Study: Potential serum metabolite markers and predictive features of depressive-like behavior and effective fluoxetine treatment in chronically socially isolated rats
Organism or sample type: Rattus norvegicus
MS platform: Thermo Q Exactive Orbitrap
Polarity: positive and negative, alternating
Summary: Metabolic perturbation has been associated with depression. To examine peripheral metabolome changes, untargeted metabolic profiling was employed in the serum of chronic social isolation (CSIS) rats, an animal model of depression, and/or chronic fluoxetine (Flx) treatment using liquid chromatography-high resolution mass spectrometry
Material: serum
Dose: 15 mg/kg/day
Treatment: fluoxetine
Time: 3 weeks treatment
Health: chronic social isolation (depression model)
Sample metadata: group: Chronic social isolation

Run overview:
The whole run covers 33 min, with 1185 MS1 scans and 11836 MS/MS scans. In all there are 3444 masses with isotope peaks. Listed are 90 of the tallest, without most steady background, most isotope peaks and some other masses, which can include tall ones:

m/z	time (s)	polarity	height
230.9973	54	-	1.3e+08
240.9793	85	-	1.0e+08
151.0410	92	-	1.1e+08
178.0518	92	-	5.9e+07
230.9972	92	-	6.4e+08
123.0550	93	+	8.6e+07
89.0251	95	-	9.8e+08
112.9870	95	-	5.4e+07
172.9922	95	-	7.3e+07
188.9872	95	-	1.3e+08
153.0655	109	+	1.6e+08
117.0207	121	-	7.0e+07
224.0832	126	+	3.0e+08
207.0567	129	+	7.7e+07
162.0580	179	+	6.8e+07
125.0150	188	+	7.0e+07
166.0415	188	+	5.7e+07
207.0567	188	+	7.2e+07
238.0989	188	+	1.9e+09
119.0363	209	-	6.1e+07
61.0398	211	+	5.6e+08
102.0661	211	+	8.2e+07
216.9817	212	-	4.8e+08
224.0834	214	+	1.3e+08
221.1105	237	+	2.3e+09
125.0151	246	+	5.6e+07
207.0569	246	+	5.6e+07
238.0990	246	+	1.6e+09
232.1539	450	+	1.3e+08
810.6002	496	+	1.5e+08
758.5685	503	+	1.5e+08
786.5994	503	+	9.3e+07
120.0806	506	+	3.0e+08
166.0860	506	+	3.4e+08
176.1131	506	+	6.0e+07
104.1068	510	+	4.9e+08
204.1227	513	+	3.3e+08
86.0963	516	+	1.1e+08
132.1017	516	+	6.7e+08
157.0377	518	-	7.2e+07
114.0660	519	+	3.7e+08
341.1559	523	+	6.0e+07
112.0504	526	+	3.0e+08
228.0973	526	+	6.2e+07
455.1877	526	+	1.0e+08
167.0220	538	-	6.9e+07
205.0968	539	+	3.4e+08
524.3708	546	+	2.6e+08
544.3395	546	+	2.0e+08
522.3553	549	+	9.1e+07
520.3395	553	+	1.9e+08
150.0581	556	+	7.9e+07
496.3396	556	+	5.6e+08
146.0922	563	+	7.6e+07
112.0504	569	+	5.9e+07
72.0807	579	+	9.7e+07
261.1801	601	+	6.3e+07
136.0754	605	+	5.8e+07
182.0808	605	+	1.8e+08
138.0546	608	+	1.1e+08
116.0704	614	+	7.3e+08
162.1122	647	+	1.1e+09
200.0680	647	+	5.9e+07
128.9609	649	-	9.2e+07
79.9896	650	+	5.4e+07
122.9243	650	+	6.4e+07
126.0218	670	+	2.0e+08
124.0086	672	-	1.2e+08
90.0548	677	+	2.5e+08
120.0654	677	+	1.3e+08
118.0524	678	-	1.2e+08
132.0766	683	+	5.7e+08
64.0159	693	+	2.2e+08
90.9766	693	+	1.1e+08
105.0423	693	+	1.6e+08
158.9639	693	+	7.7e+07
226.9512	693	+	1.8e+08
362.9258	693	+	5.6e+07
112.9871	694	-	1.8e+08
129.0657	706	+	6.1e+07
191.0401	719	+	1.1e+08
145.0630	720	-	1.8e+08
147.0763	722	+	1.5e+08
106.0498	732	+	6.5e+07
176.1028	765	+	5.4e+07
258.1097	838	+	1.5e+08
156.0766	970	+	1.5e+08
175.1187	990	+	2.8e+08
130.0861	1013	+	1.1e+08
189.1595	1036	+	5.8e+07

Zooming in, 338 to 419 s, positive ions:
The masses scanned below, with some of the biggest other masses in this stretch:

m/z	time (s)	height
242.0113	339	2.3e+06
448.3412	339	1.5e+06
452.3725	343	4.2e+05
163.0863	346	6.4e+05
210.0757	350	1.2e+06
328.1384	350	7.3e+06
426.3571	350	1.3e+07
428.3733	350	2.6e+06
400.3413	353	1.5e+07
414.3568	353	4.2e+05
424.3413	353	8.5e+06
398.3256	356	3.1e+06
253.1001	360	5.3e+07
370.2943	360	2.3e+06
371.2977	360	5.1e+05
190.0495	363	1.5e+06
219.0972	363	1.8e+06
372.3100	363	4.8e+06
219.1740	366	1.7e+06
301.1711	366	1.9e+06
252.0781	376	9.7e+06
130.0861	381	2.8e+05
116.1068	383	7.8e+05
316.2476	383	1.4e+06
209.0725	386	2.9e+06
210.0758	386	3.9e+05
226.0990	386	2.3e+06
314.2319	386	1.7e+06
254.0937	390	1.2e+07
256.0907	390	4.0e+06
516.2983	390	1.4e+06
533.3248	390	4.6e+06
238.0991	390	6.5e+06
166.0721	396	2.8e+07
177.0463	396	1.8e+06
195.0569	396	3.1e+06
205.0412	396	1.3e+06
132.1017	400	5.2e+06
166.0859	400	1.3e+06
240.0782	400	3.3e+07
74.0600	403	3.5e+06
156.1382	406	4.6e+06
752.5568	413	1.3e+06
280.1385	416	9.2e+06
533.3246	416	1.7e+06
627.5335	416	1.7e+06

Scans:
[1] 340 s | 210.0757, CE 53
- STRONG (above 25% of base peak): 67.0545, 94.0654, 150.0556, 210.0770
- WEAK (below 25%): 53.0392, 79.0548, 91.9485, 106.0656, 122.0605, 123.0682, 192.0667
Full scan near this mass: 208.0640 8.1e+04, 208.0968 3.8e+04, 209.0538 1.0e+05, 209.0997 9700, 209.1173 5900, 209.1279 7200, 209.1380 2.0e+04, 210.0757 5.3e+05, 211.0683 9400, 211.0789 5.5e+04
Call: C10H12NO4+; most likely C10H11NO4 as [M+H]+. No structure assigned. Likely class: Pyridines and derivatives.
Assigned peaks:
- 53.0392 = C4H5+ loss of C6H7NO4
- 67.0545 = C5H7+ loss of C5H5NO4
- 79.0548 = C6H7+ loss of C4H5NO4
- 94.0654 = C6H8N+ loss of C4H4O4
- 106.0656 = C7H8N+ loss of C3H4O4
- 122.0605 = C7H8NO+ loss of C3H4O3
- 123.0682 = C7H9NO+•
- 150.0556 = C8H8NO2+ loss of C2H4O2
- 192.0667 = C10H10NO3+ loss of H2O
- 210.0770 = C10H12NO4+ (precursor)
Structure candidates for C10H11NO4 [M+H]+, most likely first:
- (4-formyl-5-hydroxy-6-methyl-3-pyridinyl)methyl acetate, CC(=O)OCc1cnc(C)c(O)c1C=O (in silico): 0.17
- 3-(4-formyl-5-hydroxy-6-methyl-3-pyridinyl)propanoic acid, Cc1ncc(CCC(=O)O)c(C=O)c1O: 0.05
- not listed: 0.78

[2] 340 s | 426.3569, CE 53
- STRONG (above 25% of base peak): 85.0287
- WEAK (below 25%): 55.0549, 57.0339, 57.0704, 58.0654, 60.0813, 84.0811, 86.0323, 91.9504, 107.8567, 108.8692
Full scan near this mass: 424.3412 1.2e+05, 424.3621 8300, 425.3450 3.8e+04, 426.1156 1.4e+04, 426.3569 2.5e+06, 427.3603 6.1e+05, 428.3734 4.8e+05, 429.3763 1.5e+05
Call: C25H47NO4, seen as [M+H]+: CAR 18:1. The chain is known only by its carbons and double bonds. Class: acylcarnitine.
Assigned peaks:
- 55.0549 = C4H7+
- 57.0339 = C3H5O+
- 57.0704 = C4H9+
- 60.0813 = C3H10N+
- 85.0287 = C4H5O2+

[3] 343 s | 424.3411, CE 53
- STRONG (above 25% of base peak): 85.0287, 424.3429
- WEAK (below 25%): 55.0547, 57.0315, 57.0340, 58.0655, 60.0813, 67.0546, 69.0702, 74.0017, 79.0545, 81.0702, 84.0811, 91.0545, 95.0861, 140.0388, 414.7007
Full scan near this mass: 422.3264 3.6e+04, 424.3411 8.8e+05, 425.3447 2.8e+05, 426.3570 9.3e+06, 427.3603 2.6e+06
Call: Composition C25H46NO4+; not identified further. Likely class: Fatty Acyls.
Assigned peaks:
- 55.0547 = C4H7+
- 57.0340 = C3H5O+
- 58.0655 = C3H8N+
- 60.0813 = C3H10N+
- 67.0546 = C5H7+
- 69.0702 = C5H9+
- 79.0545 = C6H7+
- 81.0702 = C6H9+
- 84.0811 = C5H10N+
- 85.0287 = C4H5O2+
- 95.0861 = C7H11+
- 424.3429 = C25H46NO4+ (precursor)

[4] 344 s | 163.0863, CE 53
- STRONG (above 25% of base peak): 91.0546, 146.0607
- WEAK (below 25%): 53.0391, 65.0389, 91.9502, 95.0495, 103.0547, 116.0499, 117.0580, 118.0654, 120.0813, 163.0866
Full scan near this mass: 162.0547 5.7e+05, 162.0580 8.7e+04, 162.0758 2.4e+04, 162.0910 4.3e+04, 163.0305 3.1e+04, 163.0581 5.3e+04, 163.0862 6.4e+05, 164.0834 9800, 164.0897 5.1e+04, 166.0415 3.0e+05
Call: Composition C9H11N2O+; not identified further.
Assigned peaks:
- 53.0391 = C4H5+ loss of C5H6N2O
- 65.0389 = C5H5+ loss of C4H6N2O
- 91.0546 = C7H7+ loss of C2H4N2O
- 95.0495 = C6H7O+ loss of C3H4N2
- 103.0547 = C8H7+ loss of CH4N2O
- 116.0499 = C8H6N+ loss of CH5NO
- 117.0580 = C8H7N+•
- 118.0654 = C8H8N+ loss of CH3NO
- 120.0813 = C8H10N+ loss of HNCO
- 146.0607 = C9H8NO+ loss of NH3
- 163.0866 = C9H11N2O+ (precursor)

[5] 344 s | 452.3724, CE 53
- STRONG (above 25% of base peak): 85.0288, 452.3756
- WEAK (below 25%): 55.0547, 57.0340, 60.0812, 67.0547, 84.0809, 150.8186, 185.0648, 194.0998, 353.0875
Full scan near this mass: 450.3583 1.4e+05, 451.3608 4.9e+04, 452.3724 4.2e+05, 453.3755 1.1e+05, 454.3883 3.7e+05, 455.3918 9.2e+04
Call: Composition C27H50NO4+; not identified further. Likely class: Fatty Acyls.
Assigned peaks:
- 55.0547 = C4H7+
- 57.0340 = C3H5O+
- 60.0812 = C3H10N+
- 67.0547 = C5H7+
- 84.0809 = C5H10N+
- 85.0288 = C4H5O2+
- 452.3756 = C27H50NO4+ (precursor)

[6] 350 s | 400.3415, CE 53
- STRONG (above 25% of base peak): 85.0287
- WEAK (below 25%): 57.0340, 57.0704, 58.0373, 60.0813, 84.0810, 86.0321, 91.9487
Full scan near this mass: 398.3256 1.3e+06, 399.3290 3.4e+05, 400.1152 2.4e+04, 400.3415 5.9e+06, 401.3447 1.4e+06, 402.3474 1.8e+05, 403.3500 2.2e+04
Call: Composition C23H46NO4+; not identified further. Likely class: Fatty Acyls.
Assigned peaks:
- 57.0340 = C3H5O+
- 60.0813 = C3H10N+
- 84.0810 = C5H10N+
- 85.0287 = C4H5O2+

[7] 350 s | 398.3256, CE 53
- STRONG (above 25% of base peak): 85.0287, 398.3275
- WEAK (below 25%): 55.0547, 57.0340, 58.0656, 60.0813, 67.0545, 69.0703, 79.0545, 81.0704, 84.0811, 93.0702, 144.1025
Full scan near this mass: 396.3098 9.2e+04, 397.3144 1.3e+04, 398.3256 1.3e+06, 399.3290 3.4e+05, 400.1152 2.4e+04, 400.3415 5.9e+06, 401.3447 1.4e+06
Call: Composition C23H44NO4+; not identified further. Likely class: Fatty Acyls.
Assigned peaks:
- 55.0547 = C4H7+
- 57.0340 = C3H5O+
- 60.0813 = C3H10N+
- 69.0703 = C5H9+
- 84.0811 = C5H10N+
- 85.0287 = C4H5O2+
- 398.3275 = C23H44NO4+ (precursor)

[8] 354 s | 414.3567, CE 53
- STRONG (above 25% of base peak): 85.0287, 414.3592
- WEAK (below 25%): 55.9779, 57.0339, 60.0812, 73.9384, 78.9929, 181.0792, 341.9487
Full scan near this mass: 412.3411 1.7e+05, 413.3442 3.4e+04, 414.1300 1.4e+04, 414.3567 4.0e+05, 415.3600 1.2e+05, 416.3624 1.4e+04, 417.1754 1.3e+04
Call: Best ion formula, uncertain: C24H48NO4+. Likely class: Fatty Acyls.
Assigned peaks:
- 57.0339 = C3H5O+
- 60.0812 = C3H10N+
- 85.0287 = C4H5O2+
- 414.3592 = C24H48NO4+ (precursor)

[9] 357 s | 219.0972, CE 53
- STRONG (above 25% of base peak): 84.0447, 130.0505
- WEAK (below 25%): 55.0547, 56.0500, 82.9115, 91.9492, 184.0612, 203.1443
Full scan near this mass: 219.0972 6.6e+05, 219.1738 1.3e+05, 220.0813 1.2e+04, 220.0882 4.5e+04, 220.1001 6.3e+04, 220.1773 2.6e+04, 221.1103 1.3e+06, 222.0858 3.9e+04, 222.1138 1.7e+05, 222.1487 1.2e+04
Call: C8H15N2O5+; most likely C8H14N2O5 as [M+H]+. No structure assigned. Likely class: Carboxylic acids and derivatives.
Assigned peaks:
- 56.0500 = C3H6N+ loss of C5H9NO5
- 84.0447 = C4H6NO+ loss of C4H9NO4
- 130.0505 = C5H8NO3+ loss of C3H7NO2
- 184.0612 = C8H10NO4+ loss of H2O + NH3

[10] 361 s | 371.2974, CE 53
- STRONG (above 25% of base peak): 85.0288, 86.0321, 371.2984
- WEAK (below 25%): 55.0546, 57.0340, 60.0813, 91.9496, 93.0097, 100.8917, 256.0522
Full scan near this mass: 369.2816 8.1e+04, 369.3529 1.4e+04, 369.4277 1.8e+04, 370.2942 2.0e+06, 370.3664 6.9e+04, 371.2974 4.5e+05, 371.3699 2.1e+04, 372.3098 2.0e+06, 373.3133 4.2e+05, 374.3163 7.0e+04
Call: Tentatively the lipid CAR 14:1 (C21H40NO4, [M]+). The selected precursor is its M+1 isotope peak.

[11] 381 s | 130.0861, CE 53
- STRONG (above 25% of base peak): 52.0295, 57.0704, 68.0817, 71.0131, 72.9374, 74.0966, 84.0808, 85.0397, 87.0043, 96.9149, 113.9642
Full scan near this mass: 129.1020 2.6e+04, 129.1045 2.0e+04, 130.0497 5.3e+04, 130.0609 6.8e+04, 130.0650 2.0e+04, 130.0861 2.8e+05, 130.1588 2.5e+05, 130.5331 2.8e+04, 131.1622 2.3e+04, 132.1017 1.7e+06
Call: Composition C6H12NO2+; not identified further. The spectrum may be mixed.

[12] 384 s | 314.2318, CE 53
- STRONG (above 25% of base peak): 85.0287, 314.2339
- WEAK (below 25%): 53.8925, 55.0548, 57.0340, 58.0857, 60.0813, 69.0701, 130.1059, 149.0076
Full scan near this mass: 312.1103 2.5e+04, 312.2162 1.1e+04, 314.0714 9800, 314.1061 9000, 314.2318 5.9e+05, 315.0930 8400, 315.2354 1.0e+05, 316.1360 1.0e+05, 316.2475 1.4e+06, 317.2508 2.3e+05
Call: Composition C17H32NO4+; not identified further. Likely class: Fatty Acyls.
Assigned peaks:
- 55.0548 = C4H7+
- 57.0340 = C3H5O+
- 60.0813 = C3H10N+
- 69.0701 = C5H9+
- 85.0287 = C4H5O2+
- 314.2339 = C17H32NO4+ (precursor)

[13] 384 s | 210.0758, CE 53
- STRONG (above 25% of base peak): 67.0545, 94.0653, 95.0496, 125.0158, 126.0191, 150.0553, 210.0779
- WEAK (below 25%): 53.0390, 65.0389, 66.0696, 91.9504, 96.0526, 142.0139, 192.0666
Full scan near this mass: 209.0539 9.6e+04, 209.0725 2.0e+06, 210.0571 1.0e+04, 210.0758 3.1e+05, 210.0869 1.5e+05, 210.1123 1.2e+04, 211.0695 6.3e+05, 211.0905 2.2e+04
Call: Composition C12H14ClO+; not identified further. The selected precursor is its M+1 isotope peak.

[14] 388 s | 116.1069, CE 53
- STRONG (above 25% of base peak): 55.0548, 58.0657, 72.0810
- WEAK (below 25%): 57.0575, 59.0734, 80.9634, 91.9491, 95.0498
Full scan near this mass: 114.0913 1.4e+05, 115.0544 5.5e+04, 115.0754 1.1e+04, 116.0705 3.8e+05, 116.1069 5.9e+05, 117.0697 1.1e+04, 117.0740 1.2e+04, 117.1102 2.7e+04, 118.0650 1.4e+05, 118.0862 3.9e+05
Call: Composition C6H14NO+; not identified further.
Assigned peaks:
- 55.0548 = C4H7+ loss of C2H7NO
- 58.0657 = C3H8N+ loss of C3H6O
- 72.0810 = C4H10N+ loss of C2H4O

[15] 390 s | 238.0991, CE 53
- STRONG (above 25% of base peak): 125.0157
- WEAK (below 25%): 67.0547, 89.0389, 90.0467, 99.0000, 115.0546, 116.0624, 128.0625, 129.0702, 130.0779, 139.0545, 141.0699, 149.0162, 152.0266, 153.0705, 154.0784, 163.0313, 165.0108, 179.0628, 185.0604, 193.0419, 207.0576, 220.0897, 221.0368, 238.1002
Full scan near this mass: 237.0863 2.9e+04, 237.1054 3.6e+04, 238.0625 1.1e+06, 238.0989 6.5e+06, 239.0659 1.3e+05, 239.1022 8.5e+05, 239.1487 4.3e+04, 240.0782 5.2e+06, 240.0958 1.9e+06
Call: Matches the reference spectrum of Ketamine. Formula C13H16ClNO, ion [M+H]+, structure CNC1(c2ccccc2Cl)CCCCC1=O. Belongs to Benzenoids > Benzene and substituted derivatives.
Assigned peaks:
- 67.0547 = C5H7+ loss of C8H10ClNO
- 89.0389 = C7H5+ loss of C6H12ClNO
- 99.0000 = C5H4Cl+ loss of C8H13NO
- 115.0546 = C9H7+ loss of C4H10ClNO
- 125.0157 = C7H6Cl+ chlorobenzyl
- 128.0625 = C10H8+•
- 129.0702 = C10H9+ loss of C3H8ClNO
- 141.0699 = C11H9+
- 149.0162 = C9H6Cl+ loss of C4H11NO
- 152.0266 = C8H7ClN+ loss of C5H10O
- 163.0313 = C10H8Cl+ loss of C3H9NO
- 165.0108 = C9H6ClO+ loss of C4H11N
- 238.1002 = C13H17ClNO+ (precursor)

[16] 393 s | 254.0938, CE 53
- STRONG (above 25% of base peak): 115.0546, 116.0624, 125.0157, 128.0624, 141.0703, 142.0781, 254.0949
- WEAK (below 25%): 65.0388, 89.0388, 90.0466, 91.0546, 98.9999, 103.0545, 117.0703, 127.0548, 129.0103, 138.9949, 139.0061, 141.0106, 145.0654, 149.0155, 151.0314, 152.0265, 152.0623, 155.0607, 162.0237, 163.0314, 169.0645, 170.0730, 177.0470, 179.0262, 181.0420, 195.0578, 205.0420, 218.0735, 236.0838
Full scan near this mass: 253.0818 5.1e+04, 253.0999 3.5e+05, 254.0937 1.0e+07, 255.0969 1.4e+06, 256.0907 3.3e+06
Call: C13H17ClNO2+; most likely C13H16ClNO2 as [M+H]+. No structure assigned.
Assigned peaks:
- 89.0388 = C7H5+ loss of C6H12ClNO2
- 98.9999 = C5H4Cl+ loss of C8H13NO2
- 103.0545 = C8H7+ loss of C5H10ClNO2
- 115.0546 = C9H7+ loss of C4H10ClNO2
- 116.0624 = C9H8+•
- 117.0703 = C9H9+ loss of C4H8ClNO2
- 125.0157 = C7H6Cl+ loss of C6H11NO2
- 128.0624 = C10H8+•
- 129.0103 = C6H6ClO+ loss of C7H11NO
- 138.9949 = C7H4ClO+ loss of C6H13NO
- 141.0106 = C7H6ClO+ loss of C6H11NO
- 141.0703 = C11H9+
- 142.0781 = C11H10+•
- 145.0654 = C10H9O+ loss of C3H8ClNO
- 149.0155 = C9H6Cl+ loss of C4H11NO2
- 151.0314 = C9H8Cl+ loss of C4H9NO2
- 152.0265 = C8H7ClN+ loss of C5H10O2
- 163.0314 = C10H8Cl+ loss of C3H9NO2
- 177.0470 = C11H10Cl+ loss of C2H7NO2
- 179.0262 = C10H8ClO+ loss of C3H9NO
- 195.0578 = C11H12ClO+ loss of C2H5NO
- 205.0420 = C12H10ClO+
- 236.0838 = C13H15ClNO+ loss of H2O
- 254.0949 = C13H17ClNO2+ (precursor)
Structure candidates for C13H16ClNO2 [M+H]+, most likely first:
- Cyclohexanone, 2-(2-chlorophenyl)-6-hydroxy-2-(methylamino), CNC1(c2ccccc2Cl)CCCC(O)C1=O: 0.48
- CNC1(c2ccccc2Cl)CCC(O)CC1=O: 0.06
- not listed: 0.46

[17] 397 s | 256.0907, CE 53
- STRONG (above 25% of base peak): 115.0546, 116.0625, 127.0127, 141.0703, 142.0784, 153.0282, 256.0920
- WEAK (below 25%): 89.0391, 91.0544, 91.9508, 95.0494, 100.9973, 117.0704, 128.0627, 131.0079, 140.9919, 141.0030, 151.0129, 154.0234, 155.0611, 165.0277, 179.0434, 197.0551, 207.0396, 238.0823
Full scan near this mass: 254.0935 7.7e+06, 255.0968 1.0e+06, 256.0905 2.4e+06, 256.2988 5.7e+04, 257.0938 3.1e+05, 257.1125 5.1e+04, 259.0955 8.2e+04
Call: Composition C13H17ClNO2+; not identified further. The selected precursor is its M+2 isotope peak.

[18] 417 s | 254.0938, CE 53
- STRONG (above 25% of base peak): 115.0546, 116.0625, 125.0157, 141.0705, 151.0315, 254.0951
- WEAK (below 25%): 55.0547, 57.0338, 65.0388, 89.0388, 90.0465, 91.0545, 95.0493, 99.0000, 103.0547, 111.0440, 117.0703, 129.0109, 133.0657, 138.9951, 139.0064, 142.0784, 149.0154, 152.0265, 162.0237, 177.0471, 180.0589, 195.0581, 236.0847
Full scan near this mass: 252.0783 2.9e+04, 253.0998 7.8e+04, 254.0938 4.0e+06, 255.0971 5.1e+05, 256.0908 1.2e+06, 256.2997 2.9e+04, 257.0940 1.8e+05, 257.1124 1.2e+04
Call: Composition C13H17ClNO2+; not identified further.
Assigned peaks:
- 89.0388 = C7H5+ loss of C6H12ClNO2
- 91.0545 = C7H7+ loss of C6H10ClNO2
- 103.0547 = C8H7+ loss of C5H10ClNO2
- 115.0546 = C9H7+ loss of C4H10ClNO2
- 116.0625 = C9H8+•
- 117.0703 = C9H9+ loss of C4H8ClNO2
- 125.0157 = C7H6Cl+ loss of C6H11NO2
- 138.9951 = C7H4ClO+ loss of C6H13NO
- 141.0705 = C11H9+
- 142.0784 = C11H10+•
- 151.0315 = C9H8Cl+ loss of C4H9NO2
- 152.0265 = C8H7ClN+ loss of C5H10O2
- 177.0471 = C11H10Cl+ loss of C2H7NO2
- 195.0581 = C11H12ClO+ loss of C2H5NO
- 236.0847 = C13H15ClNO+ loss of H2O
- 254.0951 = C13H17ClNO2+ (precursor)

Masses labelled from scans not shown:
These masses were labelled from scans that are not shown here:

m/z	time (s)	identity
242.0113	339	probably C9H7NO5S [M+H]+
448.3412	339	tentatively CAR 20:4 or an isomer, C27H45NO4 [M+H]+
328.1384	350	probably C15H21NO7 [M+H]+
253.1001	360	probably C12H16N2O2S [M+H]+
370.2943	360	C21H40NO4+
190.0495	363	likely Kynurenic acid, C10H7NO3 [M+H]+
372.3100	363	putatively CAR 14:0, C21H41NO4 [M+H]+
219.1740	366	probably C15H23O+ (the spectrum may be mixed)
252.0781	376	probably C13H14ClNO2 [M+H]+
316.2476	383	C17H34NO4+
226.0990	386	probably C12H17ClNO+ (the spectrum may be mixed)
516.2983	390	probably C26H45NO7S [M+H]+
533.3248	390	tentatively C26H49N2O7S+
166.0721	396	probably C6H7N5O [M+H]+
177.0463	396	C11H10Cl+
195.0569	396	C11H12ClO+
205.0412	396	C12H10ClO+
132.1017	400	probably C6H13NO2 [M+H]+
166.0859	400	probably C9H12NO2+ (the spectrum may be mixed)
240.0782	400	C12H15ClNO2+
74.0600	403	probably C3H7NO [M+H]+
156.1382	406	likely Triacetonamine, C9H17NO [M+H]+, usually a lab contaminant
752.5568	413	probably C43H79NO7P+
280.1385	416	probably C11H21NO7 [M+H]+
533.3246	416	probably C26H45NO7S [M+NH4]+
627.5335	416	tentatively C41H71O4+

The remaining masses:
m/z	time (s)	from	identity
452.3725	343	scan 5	C27H50NO4+
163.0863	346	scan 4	C9H11N2O+
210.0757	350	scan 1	probably C10H11NO4 [M+H]+
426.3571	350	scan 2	putatively CAR 18:1, C25H47NO4 [M+H]+
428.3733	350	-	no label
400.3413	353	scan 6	C23H46NO4+
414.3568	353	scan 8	tentatively C24H48NO4+
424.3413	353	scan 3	C25H46NO4+
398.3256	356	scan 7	C23H44NO4+
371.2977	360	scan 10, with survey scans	probably an isotope peak of 370.2943
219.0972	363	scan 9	probably C8H14N2O5 [M+H]+
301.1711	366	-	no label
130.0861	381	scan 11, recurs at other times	probably C6H12NO2+ (the spectrum may be mixed) (perhaps background, or a peak's tail)
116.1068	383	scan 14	C6H14NO+
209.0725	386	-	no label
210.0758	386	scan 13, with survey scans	probably an isotope peak of 209.0725
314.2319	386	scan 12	C17H32NO4+
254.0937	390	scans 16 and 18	probably C13H16ClNO2 [M+H]+
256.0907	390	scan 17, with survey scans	probably an isotope peak of 254.0937
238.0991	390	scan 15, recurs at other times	putatively Ketamine, C13H16ClNO [M+H]+ (perhaps background, or a peak's tail)